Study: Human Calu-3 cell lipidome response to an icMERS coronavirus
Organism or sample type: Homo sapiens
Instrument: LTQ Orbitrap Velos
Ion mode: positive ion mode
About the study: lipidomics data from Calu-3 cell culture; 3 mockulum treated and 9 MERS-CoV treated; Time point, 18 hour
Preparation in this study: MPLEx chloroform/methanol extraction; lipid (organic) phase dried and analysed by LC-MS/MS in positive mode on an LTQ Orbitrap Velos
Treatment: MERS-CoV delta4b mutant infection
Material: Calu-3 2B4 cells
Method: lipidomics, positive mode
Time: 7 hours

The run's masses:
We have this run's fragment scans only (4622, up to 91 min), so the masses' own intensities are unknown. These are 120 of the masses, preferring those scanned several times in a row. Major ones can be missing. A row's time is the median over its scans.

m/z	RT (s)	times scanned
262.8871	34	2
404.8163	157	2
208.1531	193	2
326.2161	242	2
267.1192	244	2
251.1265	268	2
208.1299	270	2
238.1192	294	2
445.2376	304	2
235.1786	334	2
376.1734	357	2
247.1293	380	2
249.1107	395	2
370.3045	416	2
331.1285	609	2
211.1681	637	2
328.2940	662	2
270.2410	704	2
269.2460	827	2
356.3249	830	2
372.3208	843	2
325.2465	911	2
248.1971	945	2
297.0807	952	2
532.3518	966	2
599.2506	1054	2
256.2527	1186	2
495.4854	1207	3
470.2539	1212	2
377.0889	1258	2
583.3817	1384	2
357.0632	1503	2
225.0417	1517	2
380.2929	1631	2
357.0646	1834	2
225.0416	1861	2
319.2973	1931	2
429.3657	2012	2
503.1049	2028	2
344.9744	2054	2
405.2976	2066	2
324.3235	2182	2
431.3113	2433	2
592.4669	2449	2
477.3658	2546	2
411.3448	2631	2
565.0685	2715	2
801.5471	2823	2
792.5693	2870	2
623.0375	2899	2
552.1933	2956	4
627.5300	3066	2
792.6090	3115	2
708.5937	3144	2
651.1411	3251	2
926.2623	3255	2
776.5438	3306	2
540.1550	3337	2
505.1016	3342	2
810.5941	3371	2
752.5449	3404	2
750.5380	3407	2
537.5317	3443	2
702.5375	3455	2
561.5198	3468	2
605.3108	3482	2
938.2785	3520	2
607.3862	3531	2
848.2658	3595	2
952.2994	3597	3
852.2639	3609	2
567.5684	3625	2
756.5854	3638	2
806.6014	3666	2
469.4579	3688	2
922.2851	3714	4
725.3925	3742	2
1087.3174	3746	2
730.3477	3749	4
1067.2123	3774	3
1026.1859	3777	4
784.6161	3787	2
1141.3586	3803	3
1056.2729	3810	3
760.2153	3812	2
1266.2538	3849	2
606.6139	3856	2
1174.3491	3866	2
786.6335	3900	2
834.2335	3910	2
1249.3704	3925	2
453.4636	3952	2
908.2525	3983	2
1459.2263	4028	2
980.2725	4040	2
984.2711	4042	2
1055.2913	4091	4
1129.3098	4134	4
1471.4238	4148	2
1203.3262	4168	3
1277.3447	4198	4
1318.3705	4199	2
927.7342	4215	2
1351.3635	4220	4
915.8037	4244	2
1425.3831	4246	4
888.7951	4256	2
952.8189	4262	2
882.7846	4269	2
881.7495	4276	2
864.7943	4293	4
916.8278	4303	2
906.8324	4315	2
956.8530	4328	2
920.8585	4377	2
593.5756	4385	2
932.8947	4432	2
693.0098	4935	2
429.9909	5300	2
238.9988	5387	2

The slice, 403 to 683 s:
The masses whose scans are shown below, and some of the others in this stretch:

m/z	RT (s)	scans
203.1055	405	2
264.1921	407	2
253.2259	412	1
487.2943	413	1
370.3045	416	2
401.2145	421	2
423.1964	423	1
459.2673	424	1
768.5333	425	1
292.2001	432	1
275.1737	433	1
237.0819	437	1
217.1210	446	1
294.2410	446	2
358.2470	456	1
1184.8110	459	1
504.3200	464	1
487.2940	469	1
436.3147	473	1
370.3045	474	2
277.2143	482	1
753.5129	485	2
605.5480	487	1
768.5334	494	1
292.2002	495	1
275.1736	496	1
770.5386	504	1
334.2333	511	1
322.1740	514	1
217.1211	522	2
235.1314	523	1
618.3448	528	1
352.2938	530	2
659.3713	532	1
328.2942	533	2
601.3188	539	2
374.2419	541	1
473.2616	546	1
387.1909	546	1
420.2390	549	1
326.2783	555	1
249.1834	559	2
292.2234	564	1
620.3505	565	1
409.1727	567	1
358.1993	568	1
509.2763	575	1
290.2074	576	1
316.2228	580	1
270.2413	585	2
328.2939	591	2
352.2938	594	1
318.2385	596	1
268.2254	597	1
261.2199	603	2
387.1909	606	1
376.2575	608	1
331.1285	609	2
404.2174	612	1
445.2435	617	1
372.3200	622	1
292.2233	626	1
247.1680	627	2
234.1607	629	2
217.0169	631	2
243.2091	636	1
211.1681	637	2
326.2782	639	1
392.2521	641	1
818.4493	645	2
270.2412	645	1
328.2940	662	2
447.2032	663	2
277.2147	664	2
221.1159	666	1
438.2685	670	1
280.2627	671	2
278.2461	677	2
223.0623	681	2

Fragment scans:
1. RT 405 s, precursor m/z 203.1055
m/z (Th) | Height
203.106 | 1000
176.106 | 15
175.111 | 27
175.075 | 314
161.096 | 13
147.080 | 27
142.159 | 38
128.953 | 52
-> The ion is C13H15O2+. This scan alone may not settle the call.
Fragment ions: 147.080 C10H11O+ (C3H4O lost); 161.096 C11H13O+ (C2H2O lost); 175.075 C11H11O2+ (C2H4 lost); 175.111 C12H15O+ (CO lost); 203.106 C13H15O2+ precursor

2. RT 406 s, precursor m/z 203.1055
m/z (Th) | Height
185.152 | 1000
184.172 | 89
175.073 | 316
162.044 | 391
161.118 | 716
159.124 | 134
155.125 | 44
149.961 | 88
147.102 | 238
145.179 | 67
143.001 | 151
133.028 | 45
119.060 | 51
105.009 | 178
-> The ion is C13H15O2+. This scan alone may not settle the call. Much of the strong signal is not assigned to this ion.

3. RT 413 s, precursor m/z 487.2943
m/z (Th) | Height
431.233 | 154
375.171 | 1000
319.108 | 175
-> [M+H]+ of C29H43O4P; best candidate, uncertain: CC(C)(C)c1cc2c(c(C(C)(C)C)c1)OP(=O)(O)Oc1c(cc(C(C)(C)C)cc1C(C)(C)C)C2. Likely class: Organic phosphoric acids and derivatives.
Fragment ions: 319.108 C17H20O4P+; 375.171 C21H28O4P+; 431.233 C25H36O4P+ (C4H8 lost)
Chance of each structure for C29H43O4P [M+H]+: CC(C)(C)c1cc2c(c(C(C)(C)C)c1)OP(=O)(O)Oc1c(cc(C(C)(C)C)cc1C(C)(C)C)C2, p=0.54; CC(C)(C)c1ccc2c(C(C)(C)C)c1Cc1c(C(C)(C)C)ccc(c1C(C)(C)C)OP(=O)(O)O2, p=0.04; COP1(=O)Oc2c(cc(C(C)(C)C)cc2C(C)(C)C)-c2cc(C(C)(C)C)cc(C(C)(C)C)c2O1, p=0.04; CC(C)(C)c1cc2c(c(C(C)(C)C)c1)Cc1c(cc(C(C)(C)C)cc1C(C)(C)C)OP(=O)(O)O2, p=0.04; not listed, p=0.34

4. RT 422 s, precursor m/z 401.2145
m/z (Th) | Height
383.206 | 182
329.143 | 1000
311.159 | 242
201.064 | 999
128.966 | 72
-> The ion is C20H33O8+. This scan alone may not settle the call. Much of the strong signal is not assigned to this ion.

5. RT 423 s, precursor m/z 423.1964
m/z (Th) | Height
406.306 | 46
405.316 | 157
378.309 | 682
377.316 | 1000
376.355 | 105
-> The ion is C20H32NaO8+. Another ion of the same compound would help confirm this.

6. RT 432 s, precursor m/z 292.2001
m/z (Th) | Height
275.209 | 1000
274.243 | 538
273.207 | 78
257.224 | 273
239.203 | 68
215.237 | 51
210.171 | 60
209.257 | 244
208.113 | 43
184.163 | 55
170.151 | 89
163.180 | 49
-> Best ion formula, uncertain: C16H26N3O2+. This scan alone may not settle the call. Much of the strong signal is not assigned to this ion.

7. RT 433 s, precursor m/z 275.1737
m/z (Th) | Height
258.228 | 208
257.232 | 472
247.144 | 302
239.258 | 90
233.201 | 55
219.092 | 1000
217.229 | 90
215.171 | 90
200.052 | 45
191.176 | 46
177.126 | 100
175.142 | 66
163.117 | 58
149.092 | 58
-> Best ion formula, uncertain: C16H23N2O2+. This scan alone may not settle the call. Much of the strong signal is not assigned to this ion.

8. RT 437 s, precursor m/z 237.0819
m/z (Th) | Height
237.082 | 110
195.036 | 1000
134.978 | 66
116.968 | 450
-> Reads as inorganic or metal-containing ion.

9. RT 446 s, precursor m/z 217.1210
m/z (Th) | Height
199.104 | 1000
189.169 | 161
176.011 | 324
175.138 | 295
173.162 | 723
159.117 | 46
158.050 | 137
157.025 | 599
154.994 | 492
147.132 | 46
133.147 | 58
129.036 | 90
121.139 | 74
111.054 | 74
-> Best ion formula, uncertain: C14H17O2+. This scan alone may not settle the call. Much of the strong signal is not assigned to this ion.

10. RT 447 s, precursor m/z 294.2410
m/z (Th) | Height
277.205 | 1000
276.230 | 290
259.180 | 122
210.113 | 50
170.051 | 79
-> The ion is C18H32NO2+. This scan alone may not settle the call.

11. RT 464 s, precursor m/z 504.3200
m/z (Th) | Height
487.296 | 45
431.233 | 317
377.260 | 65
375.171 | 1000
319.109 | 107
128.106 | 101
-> Best ion formula, uncertain: C29H47NO4P+.
Fragment ions: 319.109 C17H20O4P+; 375.171 C21H28O4P+; 431.233 C25H36O4P+ (C4H11N lost); 487.296 C29H44O4P+ (NH3 lost)
Chance of each structure for C29H43O4P [M+NH4]+: CC(C)(C)c1cc2c(c(C(C)(C)C)c1)OP(=O)(O)Oc1c(cc(C(C)(C)C)cc1C(C)(C)C)C2, p=0.47; not listed, p=0.53

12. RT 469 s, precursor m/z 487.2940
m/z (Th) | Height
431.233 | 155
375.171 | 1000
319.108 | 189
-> [M+H]+ of C29H43O4P; best candidate, uncertain: CC(C)(C)c1cc2c(c(C(C)(C)C)c1)OP(=O)(O)Oc1c(cc(C(C)(C)C)cc1C(C)(C)C)C2. Likely class: Organic phosphoric acids and derivatives.
Fragment ions: 319.108 C17H20O4P+; 375.171 C21H28O4P+; 431.233 C25H36O4P+ (C4H8 lost)
Chance of each structure for C29H43O4P [M+H]+: CC(C)(C)c1cc2c(c(C(C)(C)C)c1)OP(=O)(O)Oc1c(cc(C(C)(C)C)cc1C(C)(C)C)C2, p=0.53; CC(C)(C)c1ccc2c(C(C)(C)C)c1Cc1c(C(C)(C)C)ccc(c1C(C)(C)C)OP(=O)(O)O2, p=0.04; COP1(=O)Oc2c(cc(C(C)(C)C)cc2C(C)(C)C)-c2cc(C(C)(C)C)cc(C(C)(C)C)c2O1, p=0.04; CC(C)(C)c1cc2c(c(C(C)(C)C)c1)Cc1c(cc(C(C)(C)C)cc1C(C)(C)C)OP(=O)(O)O2, p=0.04; not listed, p=0.35

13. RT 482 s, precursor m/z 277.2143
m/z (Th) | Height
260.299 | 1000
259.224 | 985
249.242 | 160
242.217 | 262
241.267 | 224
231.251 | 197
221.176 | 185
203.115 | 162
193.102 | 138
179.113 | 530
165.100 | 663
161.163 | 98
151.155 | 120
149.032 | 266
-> The ion is C18H29O2+. This scan alone may not settle the call. Much of the strong signal is not assigned to this ion.

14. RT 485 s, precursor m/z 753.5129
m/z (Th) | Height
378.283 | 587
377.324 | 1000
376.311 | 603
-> Ranked ion formulas (unconfirmed): C41H74N2O8P+ 0.37. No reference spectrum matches.

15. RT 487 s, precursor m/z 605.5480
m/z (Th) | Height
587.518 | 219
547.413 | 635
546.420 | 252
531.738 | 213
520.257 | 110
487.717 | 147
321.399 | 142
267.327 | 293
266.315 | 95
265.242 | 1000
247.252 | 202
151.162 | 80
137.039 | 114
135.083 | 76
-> Best ion formula, uncertain: C39H73O4+. This scan alone may not settle the call.

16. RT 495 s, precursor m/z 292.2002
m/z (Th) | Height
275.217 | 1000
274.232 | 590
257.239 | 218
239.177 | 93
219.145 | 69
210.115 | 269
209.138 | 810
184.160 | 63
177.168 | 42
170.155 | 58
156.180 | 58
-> The ion is C16H26N3O2+. This scan alone may not settle the call. Much of the strong signal is not assigned to this ion.

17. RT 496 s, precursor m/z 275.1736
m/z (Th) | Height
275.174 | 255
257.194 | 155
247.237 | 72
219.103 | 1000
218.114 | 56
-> Best ion formula, uncertain: C16H23N2O2+. This scan alone may not settle the call. Much of the strong signal is not assigned to this ion.

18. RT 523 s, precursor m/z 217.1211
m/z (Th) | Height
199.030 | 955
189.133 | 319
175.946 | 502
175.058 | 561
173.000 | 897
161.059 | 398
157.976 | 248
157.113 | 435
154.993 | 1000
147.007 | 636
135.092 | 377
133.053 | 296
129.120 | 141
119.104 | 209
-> The ion is C14H17O2+. This scan alone may not settle the call. Much of the strong signal is not assigned to this ion.

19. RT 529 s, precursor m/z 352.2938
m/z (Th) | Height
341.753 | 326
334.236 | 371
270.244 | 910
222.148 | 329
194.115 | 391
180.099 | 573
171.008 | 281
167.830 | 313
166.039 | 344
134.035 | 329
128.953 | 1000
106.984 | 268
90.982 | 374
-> Best ion formula, uncertain: C20H38N3O2+. This scan alone may not settle the call.

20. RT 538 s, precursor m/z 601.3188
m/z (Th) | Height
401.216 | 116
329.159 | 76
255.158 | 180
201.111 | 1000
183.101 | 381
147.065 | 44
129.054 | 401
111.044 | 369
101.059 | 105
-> [M+H]+ of C30H48O12, probably (AA-BD)3 cyclic, O=C1CCCCC(=O)OCCCCOC(=O)CCCCC(=O)OCCCCOC(=O)CCCCC(=O)OCCCCO1. Likely class: Carboxylic acids and derivatives.
Fragment ions: 101.059 C5H9O2+; 111.044 C6H7O2+; 129.054 C6H9O3+; 147.065 C6H11O4+; 183.101 C10H15O3+; 201.111 C10H17O4+; 255.158 C14H23O4+; 329.159 C16H25O7+; 401.216 C20H33O8+
Chance of each structure for C30H48O12 [M+H]+: (AA-BD)3 cyclic, O=C1CCCCC(=O)OCCCCOC(=O)CCCCC(=O)OCCCCOC(=O)CCCCC(=O)OCCCCO1, p=0.81; not listed, p=0.19

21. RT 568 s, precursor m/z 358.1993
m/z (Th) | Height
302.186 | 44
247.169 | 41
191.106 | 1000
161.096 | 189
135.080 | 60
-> Bisphenol A diglycidyl ether, CC(C)(c1ccc(OCC2CO2)cc1)c1ccc(OCC2CO2)cc1 or a close isomer (C21H24O4, [M+NH4]+). Likely class: Benzene and substituted derivatives.
Fragment ions: 135.080 C9H11O+; 161.096 C11H13O+; 191.106 C12H15O2+; 247.169 C16H23O2+
Chance of each structure for C21H24O4 [M+NH4]+: Bisphenol A diglycidyl ether, CC(C)(c1ccc(OCC2CO2)cc1)c1ccc(OCC2CO2)cc1, p=0.44; not listed, p=0.56

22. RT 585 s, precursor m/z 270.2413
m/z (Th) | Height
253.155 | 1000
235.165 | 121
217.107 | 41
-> Best ion formula, uncertain: C16H32NO2+. Much of the strong signal is not assigned to this ion.

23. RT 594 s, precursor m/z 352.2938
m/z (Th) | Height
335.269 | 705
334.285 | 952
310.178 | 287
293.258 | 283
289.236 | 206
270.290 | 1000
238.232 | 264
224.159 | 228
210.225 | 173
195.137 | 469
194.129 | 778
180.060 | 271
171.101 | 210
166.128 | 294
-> The ion is C20H38N3O2+.
Fragment ions: 195.137 C12H19O2+; 270.290 C16H36N3+ (C4H2O2 lost); 293.258 C18H33N2O+ (C2H5NO lost); 334.285 C20H36N3O+ (H2O lost); 335.269 C20H35N2O2+ (NH3 lost)

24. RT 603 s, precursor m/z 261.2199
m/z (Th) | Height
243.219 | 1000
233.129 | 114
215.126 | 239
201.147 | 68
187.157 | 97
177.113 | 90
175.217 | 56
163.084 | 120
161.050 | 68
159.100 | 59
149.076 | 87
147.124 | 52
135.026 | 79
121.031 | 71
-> The ion is C18H29O+. This scan alone may not settle the call. Much of the strong signal is not assigned to this ion.

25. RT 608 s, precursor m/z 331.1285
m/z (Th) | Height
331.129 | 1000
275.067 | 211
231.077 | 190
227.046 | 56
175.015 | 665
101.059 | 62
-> Best ion formula, uncertain: C15H24O6P+.
Fragment ions: 101.059 C5H9O2+; 175.015 C6H8O4P+; 227.046 C10H12O4P+; 231.077 C10H16O4P+; 275.067 C11H16O6P+ (C4H8 lost); 331.129 C15H24O6P+ precursor
Chance of each structure for C15H23O6P [M+H]+: CCCCOP(=O)(OCC1(CO)COC1)Oc1ccccc1 (in silico), p=0.15; not listed, p=0.85

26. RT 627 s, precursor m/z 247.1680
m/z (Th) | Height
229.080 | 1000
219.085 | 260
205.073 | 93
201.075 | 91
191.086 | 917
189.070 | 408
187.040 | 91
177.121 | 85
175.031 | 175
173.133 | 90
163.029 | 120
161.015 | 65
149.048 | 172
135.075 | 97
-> The ion is C16H23O2+. This scan alone may not settle the call. Much of the strong signal is not assigned to this ion.

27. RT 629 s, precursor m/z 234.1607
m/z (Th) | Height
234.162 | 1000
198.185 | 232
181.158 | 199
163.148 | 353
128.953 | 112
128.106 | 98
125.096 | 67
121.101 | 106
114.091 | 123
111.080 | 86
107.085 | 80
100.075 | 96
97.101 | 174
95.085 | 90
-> Best ion formula, uncertain: C12H25ClNO+.
Fragment ions: 95.085 C7H11+; 97.101 C7H13+; 100.075 C5H10NO+; 107.085 C8H11+; 111.080 C7H11O+; 114.091 C6H12NO+; 121.101 C9H13+; 125.096 C8H13O+; 128.106 C7H14NO+; 198.185 C12H24NO+ (HCl lost); 234.162 C12H25ClNO+ precursor

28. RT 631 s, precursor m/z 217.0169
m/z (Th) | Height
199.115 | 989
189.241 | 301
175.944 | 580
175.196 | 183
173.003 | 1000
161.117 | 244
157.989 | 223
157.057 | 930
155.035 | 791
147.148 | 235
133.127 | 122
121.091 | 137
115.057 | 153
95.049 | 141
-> Small ions: 95.049 C6H7O+. No confident formula. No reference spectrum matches.

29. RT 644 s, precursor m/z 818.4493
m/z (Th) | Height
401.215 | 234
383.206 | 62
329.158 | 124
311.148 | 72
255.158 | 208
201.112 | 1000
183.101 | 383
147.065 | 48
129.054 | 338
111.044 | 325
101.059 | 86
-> [M+NH4]+ of C40H64O16; best candidate, uncertain: O=C1CCCCC(=O)OCCCCOC(=O)CCCCC(=O)OCCCCOC(=O)CCCCC(=O)OCCCCOC(=O)CCCCC(=O)OCCCCO1.
Fragment ions: 101.059 C5H9O2+; 111.044 C6H7O2+; 129.054 C6H9O3+; 147.065 C6H11O4+; 183.101 C10H15O3+; 201.112 C10H17O4+; 255.158 C14H23O4+; 311.148 C16H23O6+; 329.158 C16H25O7+; 383.206 C20H31O7+; 401.215 C20H33O8+
Chance of each structure for C40H64O16 [M+NH4]+: O=C1CCCCC(=O)OCCCCOC(=O)CCCCC(=O)OCCCCOC(=O)CCCCC(=O)OCCCCOC(=O)CCCCC(=O)OCCCCO1, p=0.61; not listed, p=0.39

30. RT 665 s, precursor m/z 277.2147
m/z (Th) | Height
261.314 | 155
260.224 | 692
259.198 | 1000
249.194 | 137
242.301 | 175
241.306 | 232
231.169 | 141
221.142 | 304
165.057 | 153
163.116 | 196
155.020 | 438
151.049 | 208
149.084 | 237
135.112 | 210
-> Best ion formula, uncertain: C18H29O2+. This scan alone may not settle the call. Much of the strong signal is not assigned to this ion.

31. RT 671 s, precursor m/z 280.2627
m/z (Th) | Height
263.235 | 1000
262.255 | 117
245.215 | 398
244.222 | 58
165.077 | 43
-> Best ion formula, uncertain: C18H34NO+.
Fragment ions: 263.235 C18H31O+ (NH3 lost)

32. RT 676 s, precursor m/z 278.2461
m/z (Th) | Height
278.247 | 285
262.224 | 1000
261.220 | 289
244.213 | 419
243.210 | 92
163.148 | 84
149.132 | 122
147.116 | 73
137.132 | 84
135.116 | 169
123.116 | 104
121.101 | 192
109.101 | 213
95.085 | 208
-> Best ion formula, uncertain: C18H32NO+.

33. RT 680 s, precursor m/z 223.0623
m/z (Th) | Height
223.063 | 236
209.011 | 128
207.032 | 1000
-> Reads as siloxane background ion.

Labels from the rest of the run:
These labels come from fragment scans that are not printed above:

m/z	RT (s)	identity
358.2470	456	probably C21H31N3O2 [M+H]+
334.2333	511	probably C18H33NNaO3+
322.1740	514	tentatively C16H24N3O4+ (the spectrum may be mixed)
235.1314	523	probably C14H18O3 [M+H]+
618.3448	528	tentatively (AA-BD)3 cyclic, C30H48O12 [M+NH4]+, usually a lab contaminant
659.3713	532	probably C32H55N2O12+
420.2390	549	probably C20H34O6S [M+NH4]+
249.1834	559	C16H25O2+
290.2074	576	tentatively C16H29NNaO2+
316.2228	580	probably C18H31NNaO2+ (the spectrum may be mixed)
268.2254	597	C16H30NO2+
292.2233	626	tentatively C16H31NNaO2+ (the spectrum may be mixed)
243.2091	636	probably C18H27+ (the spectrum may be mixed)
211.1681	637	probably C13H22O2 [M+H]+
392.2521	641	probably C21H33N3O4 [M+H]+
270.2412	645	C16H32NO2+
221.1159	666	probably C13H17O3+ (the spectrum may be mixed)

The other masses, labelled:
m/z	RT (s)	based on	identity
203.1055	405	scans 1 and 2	probably C13H15O2+
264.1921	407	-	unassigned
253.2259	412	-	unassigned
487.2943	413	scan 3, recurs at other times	tentatively CC(C)(C)c1cc2c(c(C(C)(C)C)c1)OP(=O)(O)Oc1c(cc(C(C)(C)C)cc1C(C)(C)C)C2, C29H43O4P [M+H]+, usually a lab contaminant (perhaps background, or a peak's tail)
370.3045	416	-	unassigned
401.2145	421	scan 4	probably C20H33O8+ (the spectrum may be mixed)
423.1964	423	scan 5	probably C20H32NaO8+
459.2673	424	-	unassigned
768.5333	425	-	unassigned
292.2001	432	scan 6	tentatively C16H26N3O2+ (the spectrum may be mixed)
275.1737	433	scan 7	tentatively C16H23N2O2+ (the spectrum may be mixed)
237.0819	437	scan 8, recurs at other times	probably an inorganic or metal-containing ion (perhaps background, or a peak's tail)
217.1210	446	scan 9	tentatively C14H17O2+ (the spectrum may be mixed)
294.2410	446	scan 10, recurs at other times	probably C18H32NO2+ (perhaps background, or a peak's tail)
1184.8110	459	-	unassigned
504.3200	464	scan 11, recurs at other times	tentatively C29H47NO4P+ (perhaps background, or a peak's tail)
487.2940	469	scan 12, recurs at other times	tentatively CC(C)(C)c1cc2c(c(C(C)(C)C)c1)OP(=O)(O)Oc1c(cc(C(C)(C)C)cc1C(C)(C)C)C2, C29H43O4P [M+H]+, usually a lab contaminant (perhaps background, or a peak's tail)
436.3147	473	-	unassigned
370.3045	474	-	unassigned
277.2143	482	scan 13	probably C18H29O2+ (the spectrum may be mixed)
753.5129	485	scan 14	unassigned
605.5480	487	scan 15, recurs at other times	tentatively C39H73O4+ (perhaps background, or a peak's tail)
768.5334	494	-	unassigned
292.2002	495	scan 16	probably C16H26N3O2+ (the spectrum may be mixed)
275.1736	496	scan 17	tentatively C16H23N2O2+ (the spectrum may be mixed)
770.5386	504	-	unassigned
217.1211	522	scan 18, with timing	probably [M+H-H2O]+ of the molecule that gives 235.1314 (C14H18O3)
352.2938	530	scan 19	tentatively C20H38N3O2+
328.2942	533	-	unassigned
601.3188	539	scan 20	likely (AA-BD)3 cyclic, C30H48O12 [M+H]+, usually a lab contaminant
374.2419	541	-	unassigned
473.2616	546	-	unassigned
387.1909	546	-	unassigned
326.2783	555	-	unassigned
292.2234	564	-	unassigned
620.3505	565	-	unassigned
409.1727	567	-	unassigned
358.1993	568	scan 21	Bisphenol A diglycidyl ether or an isomer, C21H24O4 [M+NH4]+, usually a lab contaminant
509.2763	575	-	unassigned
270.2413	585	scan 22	tentatively C16H32NO2+ (the spectrum may be mixed)
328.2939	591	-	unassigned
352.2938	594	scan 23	C20H38N3O2+
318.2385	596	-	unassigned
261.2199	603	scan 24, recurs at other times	probably C18H29O+ (the spectrum may be mixed) (perhaps background, or a peak's tail)
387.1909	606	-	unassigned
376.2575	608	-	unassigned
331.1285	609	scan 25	tentatively C15H24O6P+
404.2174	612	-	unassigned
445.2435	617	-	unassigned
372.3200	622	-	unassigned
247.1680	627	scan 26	probably C16H23O2+ (the spectrum may be mixed)
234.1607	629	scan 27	tentatively C12H25ClNO+
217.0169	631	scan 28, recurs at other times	unassigned (perhaps background, or a peak's tail)
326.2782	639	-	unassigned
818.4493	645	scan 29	tentatively O=C1CCCCC(=O)OCCCCOC(=O)CCCCC(=O)OCCCCOC(=O)CCCCC(=O)OCCCCOC(=O)CCCCC(=O)OCCCCO1, C40H64O16 [M+NH4]+, usually a lab contaminant
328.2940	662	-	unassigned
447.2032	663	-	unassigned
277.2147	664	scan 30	tentatively C18H29O2+ (the spectrum may be mixed)
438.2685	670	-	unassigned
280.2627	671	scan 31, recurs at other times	tentatively C18H34NO+ (perhaps background, or a peak's tail)
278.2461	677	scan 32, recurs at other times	tentatively C18H32NO+ (perhaps background, or a peak's tail)
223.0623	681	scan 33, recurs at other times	probably a siloxane background ion (perhaps background, or a peak's tail)

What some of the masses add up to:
- At 523 s, 2 masses probably come from one molecule, C14H18O3: 235.1314 [M+H]+ and 217.1211 [M+H-H2O]+.